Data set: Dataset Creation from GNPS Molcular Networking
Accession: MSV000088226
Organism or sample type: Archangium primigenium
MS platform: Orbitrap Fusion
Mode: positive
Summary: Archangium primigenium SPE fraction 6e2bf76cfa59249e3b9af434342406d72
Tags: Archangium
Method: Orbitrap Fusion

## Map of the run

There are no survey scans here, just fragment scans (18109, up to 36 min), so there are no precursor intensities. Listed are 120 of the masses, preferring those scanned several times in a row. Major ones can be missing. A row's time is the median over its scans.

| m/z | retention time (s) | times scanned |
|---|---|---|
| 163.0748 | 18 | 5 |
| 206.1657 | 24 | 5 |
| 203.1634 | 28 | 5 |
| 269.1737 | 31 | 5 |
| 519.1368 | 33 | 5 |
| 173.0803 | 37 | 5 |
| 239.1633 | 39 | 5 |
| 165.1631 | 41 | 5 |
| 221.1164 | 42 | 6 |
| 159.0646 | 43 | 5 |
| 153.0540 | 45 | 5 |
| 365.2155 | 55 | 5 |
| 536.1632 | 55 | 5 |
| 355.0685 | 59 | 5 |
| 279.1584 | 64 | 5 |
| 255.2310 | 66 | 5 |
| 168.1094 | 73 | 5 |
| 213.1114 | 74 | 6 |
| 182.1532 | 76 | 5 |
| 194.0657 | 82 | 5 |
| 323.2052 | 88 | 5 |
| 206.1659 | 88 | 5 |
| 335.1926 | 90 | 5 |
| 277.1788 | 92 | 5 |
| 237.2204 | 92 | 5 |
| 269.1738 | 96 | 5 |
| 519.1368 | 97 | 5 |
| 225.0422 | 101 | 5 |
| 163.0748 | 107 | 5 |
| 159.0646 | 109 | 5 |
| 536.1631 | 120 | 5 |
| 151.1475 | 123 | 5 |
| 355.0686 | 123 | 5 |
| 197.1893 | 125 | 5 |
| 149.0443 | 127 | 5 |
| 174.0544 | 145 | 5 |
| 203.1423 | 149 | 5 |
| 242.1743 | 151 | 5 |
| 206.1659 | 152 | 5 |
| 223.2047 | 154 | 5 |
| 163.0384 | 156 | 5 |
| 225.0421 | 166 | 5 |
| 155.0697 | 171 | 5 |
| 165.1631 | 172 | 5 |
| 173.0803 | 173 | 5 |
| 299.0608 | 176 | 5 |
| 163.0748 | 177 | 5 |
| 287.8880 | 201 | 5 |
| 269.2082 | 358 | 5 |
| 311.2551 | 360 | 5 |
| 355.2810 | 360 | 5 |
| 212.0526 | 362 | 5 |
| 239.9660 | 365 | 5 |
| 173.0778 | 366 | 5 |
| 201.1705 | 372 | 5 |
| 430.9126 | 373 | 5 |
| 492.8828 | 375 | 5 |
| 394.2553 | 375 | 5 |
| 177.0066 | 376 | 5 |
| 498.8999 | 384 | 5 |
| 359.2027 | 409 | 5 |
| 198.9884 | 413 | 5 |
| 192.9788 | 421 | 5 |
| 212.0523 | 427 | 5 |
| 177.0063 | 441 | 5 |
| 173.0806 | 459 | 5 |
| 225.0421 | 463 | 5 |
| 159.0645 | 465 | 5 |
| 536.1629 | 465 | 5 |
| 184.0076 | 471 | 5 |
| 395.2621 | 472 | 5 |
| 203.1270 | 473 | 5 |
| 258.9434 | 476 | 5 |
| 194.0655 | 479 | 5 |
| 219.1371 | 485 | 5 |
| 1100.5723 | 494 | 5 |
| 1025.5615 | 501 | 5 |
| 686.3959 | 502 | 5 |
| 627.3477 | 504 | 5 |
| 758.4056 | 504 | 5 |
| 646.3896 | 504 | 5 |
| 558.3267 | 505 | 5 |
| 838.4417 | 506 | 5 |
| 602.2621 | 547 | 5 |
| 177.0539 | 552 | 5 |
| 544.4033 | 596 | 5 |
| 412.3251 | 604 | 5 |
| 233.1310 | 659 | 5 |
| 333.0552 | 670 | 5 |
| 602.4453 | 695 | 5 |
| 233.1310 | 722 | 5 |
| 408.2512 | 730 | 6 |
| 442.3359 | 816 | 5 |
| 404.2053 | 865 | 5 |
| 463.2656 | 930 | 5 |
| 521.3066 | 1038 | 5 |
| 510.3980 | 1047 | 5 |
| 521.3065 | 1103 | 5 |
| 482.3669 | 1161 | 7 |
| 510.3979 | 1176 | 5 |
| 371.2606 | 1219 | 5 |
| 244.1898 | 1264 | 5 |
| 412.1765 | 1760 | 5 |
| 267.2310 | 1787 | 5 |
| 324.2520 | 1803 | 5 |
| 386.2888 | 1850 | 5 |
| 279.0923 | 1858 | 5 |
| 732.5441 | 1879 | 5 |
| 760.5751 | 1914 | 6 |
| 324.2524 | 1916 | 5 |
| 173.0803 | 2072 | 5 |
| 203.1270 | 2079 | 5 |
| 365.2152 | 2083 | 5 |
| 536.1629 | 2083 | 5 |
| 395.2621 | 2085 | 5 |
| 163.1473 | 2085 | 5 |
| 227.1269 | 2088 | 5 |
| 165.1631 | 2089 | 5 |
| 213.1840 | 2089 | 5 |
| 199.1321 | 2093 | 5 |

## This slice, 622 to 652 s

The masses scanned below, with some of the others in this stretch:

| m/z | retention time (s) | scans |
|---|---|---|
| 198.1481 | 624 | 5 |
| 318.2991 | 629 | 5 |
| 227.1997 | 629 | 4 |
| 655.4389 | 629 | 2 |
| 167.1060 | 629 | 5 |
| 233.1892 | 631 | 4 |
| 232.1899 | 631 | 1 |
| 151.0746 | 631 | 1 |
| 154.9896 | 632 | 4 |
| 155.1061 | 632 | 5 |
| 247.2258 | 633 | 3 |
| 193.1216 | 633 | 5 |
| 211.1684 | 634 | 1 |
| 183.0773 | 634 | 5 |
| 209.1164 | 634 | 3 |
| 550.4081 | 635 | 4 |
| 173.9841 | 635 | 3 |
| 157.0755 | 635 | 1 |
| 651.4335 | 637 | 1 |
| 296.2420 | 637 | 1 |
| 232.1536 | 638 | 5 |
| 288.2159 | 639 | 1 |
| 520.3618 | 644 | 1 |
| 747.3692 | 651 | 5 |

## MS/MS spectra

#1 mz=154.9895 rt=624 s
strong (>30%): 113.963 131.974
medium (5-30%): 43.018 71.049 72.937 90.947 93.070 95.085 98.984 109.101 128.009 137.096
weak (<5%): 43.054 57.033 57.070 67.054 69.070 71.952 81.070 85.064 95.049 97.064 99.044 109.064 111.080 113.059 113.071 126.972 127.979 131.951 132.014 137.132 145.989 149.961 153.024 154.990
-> Likely iron adduct ion: FeC4H7N2O+.

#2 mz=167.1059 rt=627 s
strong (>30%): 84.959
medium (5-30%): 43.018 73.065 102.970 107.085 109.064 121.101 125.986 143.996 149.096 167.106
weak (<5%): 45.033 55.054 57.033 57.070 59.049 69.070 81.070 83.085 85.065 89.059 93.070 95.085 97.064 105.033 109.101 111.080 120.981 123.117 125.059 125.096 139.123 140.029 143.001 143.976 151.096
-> Ion formula probably C10H15O2+. Some main peaks are unassigned, so the spectrum may be mixed.

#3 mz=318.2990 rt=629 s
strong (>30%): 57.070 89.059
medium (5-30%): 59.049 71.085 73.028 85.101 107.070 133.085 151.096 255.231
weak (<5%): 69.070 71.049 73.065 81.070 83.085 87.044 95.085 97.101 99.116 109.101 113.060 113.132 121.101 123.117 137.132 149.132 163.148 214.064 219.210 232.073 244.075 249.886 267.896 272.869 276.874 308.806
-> Likely formula C18H36O3 ([M+NH4]+, ion C18H40NO3+).
Peak formulas, by exact mass: 57.070 C4H9+ | 59.049 C3H7O+ | 71.085 C5H11+ | 73.028 C3H5O2+ | 85.101 C6H13+ | 107.070 C4H11O3+ | 255.231 C16H31O2+

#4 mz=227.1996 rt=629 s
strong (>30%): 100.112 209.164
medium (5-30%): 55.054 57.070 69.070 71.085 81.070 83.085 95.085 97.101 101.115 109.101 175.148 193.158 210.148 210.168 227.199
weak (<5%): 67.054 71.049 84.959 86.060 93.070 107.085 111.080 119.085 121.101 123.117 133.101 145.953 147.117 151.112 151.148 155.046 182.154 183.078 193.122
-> Likely formula C14H26O2 ([M+H]+, ion C14H27O2+). Some main peaks are unassigned, so the spectrum may be mixed.

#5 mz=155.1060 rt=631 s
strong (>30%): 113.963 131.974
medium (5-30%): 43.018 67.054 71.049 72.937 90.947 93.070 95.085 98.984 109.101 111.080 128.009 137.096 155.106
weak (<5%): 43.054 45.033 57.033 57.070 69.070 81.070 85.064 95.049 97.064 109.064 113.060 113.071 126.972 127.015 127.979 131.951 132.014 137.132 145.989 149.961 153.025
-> Likely formula C9H14O2 ([M+H]+, ion C9H15O2+). Some main peaks are unassigned, so the spectrum may be mixed.

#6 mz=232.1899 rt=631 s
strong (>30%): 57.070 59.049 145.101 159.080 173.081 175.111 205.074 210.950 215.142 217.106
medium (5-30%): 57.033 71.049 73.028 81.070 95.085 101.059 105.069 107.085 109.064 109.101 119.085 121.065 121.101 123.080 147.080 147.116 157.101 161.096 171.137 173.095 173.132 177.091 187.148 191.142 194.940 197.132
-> Ion formula probably C12H26NO3+. Some main peaks are unassigned, so the spectrum may be mixed.

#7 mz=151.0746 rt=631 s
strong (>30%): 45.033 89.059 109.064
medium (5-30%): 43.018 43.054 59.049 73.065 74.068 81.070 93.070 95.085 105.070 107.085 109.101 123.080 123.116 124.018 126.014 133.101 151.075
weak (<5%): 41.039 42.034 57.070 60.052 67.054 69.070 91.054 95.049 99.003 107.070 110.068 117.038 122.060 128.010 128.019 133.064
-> Likely formula C9H10O2 ([M+H]+, ion C9H11O2+).
Peak formulas, by exact mass: 41.039 C3H5+ | 43.018 C2H3O+ | 43.054 C3H7+ | 45.033 C2H5O+ | 59.049 C3H7O+ (loss of C6H4O) | 81.070 C6H9+ (loss of C3H2O2) | 93.070 C7H9+ (loss of C2H2O2) | 95.085 C7H11+ (loss of C2O2) | 105.070 C8H9+ (loss of CH2O2) | 107.085 C8H11+ (loss of CO2) | 109.064 C7H9O+ (loss of C2H2O) | 123.080 C8H11O+ (loss of CO) | 151.075 precursor

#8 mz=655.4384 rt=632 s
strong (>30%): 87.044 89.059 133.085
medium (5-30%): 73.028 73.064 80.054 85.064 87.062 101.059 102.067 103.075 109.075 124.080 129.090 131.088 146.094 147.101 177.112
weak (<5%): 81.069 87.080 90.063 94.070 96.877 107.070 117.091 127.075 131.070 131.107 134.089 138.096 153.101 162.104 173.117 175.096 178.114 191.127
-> Ion formula probably C32H59N6O8+. This spectrum alone may not be enough to confirm it.
Peak formulas, by exact mass: 73.028 C3H5O2+ | 73.064 C4H9O+ | 85.064 C5H9O+ | 87.044 C4H7O2+ | 101.059 C5H9O2+ | 103.075 C5H11O2+ | 109.075 C6H9N2+ | 117.091 C6H13O2+ | 129.090 C7H13O2+ | 147.101 C7H15O3+ | 173.117 C9H17O3+

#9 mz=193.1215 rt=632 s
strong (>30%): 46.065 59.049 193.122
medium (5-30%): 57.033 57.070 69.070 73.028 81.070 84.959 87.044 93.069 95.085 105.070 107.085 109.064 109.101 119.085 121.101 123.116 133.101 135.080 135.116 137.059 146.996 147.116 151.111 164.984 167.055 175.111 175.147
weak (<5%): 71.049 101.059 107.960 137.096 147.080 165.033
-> Likely formula C12H16O2 ([M+H]+, ion C12H17O2+).
Peak formulas, by exact mass: 57.033 C3H5O+ | 57.070 C4H9+ | 59.049 C3H7O+ | 69.070 C5H9+ | 71.049 C4H7O+ | 73.028 C3H5O2+ | 81.070 C6H9+ | 87.044 C4H7O2+ | 93.069 C7H9+ | 95.085 C7H11+ (loss of C5H6O2) | 101.059 C5H9O2+ (loss of C7H8) | 105.070 C8H9+ (loss of C4H8O2) | 107.085 C8H11+ (loss of C4H6O2) | 109.064 C7H9O+ (loss of C5H8O) | 109.101 C8H13+ (loss of C4H4O2) | 119.085 C9H11+ (loss of C3H6O2) | 121.101 C9H13+ (loss of C3H4O2) | 123.116 C9H15+ (loss of C3H2O2) | 135.080 C9H11O+ (loss of C3H6O) | 135.116 C10H15+ (loss of C2H2O2) | 137.059 C8H9O2+ (loss of C4H8) | 137.096 C9H13O+ (loss of C3H4O) | 147.080 C10H11O+ (loss of C2H6O) | 147.116 C11H15+ (loss of CH2O2) | 151.111 C10H15O+ (loss of C2H2O) | 175.111 C12H15O+ (loss of H2O) | 193.122 precursor

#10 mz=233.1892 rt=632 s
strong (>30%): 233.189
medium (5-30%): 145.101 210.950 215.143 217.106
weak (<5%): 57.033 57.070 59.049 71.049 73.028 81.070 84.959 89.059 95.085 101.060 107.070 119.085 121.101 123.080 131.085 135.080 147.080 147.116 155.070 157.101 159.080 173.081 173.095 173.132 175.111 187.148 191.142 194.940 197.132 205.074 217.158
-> Ion formula probably C16H25O+. A better scan would help confirm this.

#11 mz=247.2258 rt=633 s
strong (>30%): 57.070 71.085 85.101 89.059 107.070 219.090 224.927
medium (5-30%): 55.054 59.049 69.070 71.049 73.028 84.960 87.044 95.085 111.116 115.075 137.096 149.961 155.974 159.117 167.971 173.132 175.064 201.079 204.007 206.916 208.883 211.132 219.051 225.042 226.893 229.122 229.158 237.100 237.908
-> Likely formula C14H30O3 ([M+H]+, ion C14H31O3+).
Peak formulas, by exact mass: 55.054 C4H7+ | 57.070 C4H9+ | 59.049 C3H7O+ | 69.070 C5H9+ | 71.049 C4H7O+ | 71.085 C5H11+ | 73.028 C3H5O2+ | 85.101 C6H13+ | 87.044 C4H7O2+ | 95.085 C7H11+ | 107.070 C4H11O3+ | 111.116 C8H15+ | 115.075 C6H11O2+
Chance of each structure for C14H30O3 [M+H]+: 2-(2-decoxyethoxy)ethanol, CCCCCCCCCCOCCOCCO (0.12) | not listed (0.88)

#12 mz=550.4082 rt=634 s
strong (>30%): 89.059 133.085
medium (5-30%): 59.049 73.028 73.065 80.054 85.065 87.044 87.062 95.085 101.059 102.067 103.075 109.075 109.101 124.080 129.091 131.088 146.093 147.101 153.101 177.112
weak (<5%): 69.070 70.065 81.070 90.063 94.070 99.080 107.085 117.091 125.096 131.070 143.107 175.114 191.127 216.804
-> Fragments with one fitting formula: 147.101 C7H15O3+, 129.091 C7H13O2+, 109.101 C8H13+, 103.075 C5H11O2+, 101.059 C5H9O2+, 95.085 C7H11+, 89.059 C4H9O2+, 87.044 C4H7O2+, 85.065 C5H9O+, 73.065 C4H9O+, 73.028 C3H5O2+, 59.049 C3H7O+.

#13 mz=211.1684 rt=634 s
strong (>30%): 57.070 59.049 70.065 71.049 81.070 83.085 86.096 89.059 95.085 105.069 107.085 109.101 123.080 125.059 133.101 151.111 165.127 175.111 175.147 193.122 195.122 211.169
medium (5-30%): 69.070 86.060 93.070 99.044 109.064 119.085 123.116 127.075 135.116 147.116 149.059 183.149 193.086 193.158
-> Mass differences fit H2O to 193.158, 2 H2O to 175.147, C2H6O to 165.127. Fragments with one fitting formula: 165.127 C11H17O+, 151.111 C10H15O+, 135.116 C10H15+, 127.075 C7H11O2+, 125.059 C7H9O2+, 123.116 C9H15+, 123.080 C8H11O+, 109.101 C8H13+, 109.064 C7H9O+, 107.085 C8H11+, 99.044 C5H7O2+, 95.085 C7H11+, 93.070 C7H9+, 89.059 C4H9O2+, 83.085 C6H11+, 81.070 C6H9+, 71.049 C4H7O+, 69.070 C5H9+, 59.049 C3H7O+, 57.070 C4H9+.

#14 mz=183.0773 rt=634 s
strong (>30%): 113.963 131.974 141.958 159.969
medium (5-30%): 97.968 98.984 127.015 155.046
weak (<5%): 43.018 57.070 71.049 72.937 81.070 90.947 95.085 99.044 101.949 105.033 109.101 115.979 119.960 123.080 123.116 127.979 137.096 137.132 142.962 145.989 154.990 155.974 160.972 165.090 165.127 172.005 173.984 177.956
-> Ion formula probably C6H16O4P+. Some main peaks are unassigned, so the spectrum may be mixed.

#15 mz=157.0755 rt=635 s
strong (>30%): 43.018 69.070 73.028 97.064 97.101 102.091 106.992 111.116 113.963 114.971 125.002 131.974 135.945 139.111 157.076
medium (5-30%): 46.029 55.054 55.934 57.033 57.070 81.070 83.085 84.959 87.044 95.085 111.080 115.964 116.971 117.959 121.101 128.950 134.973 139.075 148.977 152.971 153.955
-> Fragments with one fitting formula: 97.101 C7H13+, 95.085 C7H11+.

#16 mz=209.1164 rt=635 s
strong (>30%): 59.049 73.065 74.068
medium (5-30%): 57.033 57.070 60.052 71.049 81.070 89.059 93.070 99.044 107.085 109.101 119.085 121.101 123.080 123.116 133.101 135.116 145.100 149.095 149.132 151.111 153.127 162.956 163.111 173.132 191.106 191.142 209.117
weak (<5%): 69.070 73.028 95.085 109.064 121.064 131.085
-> Likely formula C12H16O3 ([M+H]+, ion C12H17O3+).
Peak formulas, by exact mass: 57.033 C3H5O+ | 57.070 C4H9+ | 59.049 C3H7O+ | 69.070 C5H9+ | 71.049 C4H7O+ | 73.028 C3H5O2+ | 73.065 C4H9O+ | 81.070 C6H9+ | 93.070 C7H9+ | 95.085 C7H11+ | 99.044 C5H7O2+ | 107.085 C8H11+ | 109.064 C7H9O+ | 109.101 C8H13+ | 119.085 C9H11+ (loss of C3H6O3) | 121.064 C8H9O+ (loss of C4H8O2) | 121.101 C9H13+ (loss of C3H4O3) | 123.080 C8H11O+ (loss of C4H6O2) | 123.116 C9H15+ (loss of C3H2O3) | 131.085 C10H11+ (loss of C2H6O3) | 135.116 C10H15+ (loss of C2H2O3) | 145.100 C11H13+ (loss of CH2O2 + H2O) | 149.095 C10H13O+ (loss of C2H4O2) | 151.111 C10H15O+ (loss of C2H2O2) | 153.127 C10H17O+ (loss of C2O2) | 163.111 C11H15O+ (loss of CH2O2) | 191.106 C12H15O2+ (loss of H2O) | 209.117 precursor

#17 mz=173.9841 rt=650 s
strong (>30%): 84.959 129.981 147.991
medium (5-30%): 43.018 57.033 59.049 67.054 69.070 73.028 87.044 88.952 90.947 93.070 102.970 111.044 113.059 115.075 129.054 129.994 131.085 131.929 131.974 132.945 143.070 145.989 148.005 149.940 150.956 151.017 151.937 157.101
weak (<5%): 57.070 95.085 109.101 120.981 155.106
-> Mass differences fit CO2 to 129.994. Fragments with one fitting formula: 43.018 C2H3O+.

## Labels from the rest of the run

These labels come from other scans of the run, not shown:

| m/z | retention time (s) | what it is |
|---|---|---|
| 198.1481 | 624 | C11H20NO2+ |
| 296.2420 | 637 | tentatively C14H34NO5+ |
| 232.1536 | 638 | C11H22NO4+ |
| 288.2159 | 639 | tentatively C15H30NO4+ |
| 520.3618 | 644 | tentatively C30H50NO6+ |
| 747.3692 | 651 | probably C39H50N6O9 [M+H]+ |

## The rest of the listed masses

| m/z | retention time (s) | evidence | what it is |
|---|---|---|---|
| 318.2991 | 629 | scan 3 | probably C18H36O3 [M+NH4]+ |
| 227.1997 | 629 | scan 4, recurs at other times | probably C14H26O2 [M+H]+ (the spectrum may be mixed) (perhaps background, or a peak's tail) |
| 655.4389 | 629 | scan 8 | tentatively C32H59N6O8+ |
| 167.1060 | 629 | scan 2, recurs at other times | tentatively C10H15O2+ (the spectrum may be mixed) (perhaps background, or a peak's tail) |
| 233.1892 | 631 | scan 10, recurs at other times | tentatively C16H25O+ (perhaps background, or a peak's tail) |
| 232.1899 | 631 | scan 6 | tentatively C12H26NO3+ (the spectrum may be mixed) |
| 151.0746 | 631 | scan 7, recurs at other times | probably C9H10O2 [M+H]+ (perhaps background, or a peak's tail) |
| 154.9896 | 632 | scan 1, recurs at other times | probably an iron adduct ion (perhaps background, or a peak's tail) |
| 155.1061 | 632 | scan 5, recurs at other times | probably C9H14O2 [M+H]+ (the spectrum may be mixed) (perhaps background, or a peak's tail) |
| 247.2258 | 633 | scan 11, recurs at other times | probably C14H30O3 [M+H]+ (perhaps background, or a peak's tail) |
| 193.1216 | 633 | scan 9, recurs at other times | probably C12H16O2 [M+H]+ (perhaps background, or a peak's tail) |
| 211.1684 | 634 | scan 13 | unknown |
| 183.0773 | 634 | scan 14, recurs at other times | tentatively C6H16O4P+ (the spectrum may be mixed) (perhaps background, or a peak's tail) |
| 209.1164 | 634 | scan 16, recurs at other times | probably C12H16O3 [M+H]+ (perhaps background, or a peak's tail) |
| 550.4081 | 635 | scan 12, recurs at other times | unknown (perhaps background, or a peak's tail) |
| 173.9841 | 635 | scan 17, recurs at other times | unknown (perhaps background, or a peak's tail) |
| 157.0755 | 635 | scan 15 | unknown |
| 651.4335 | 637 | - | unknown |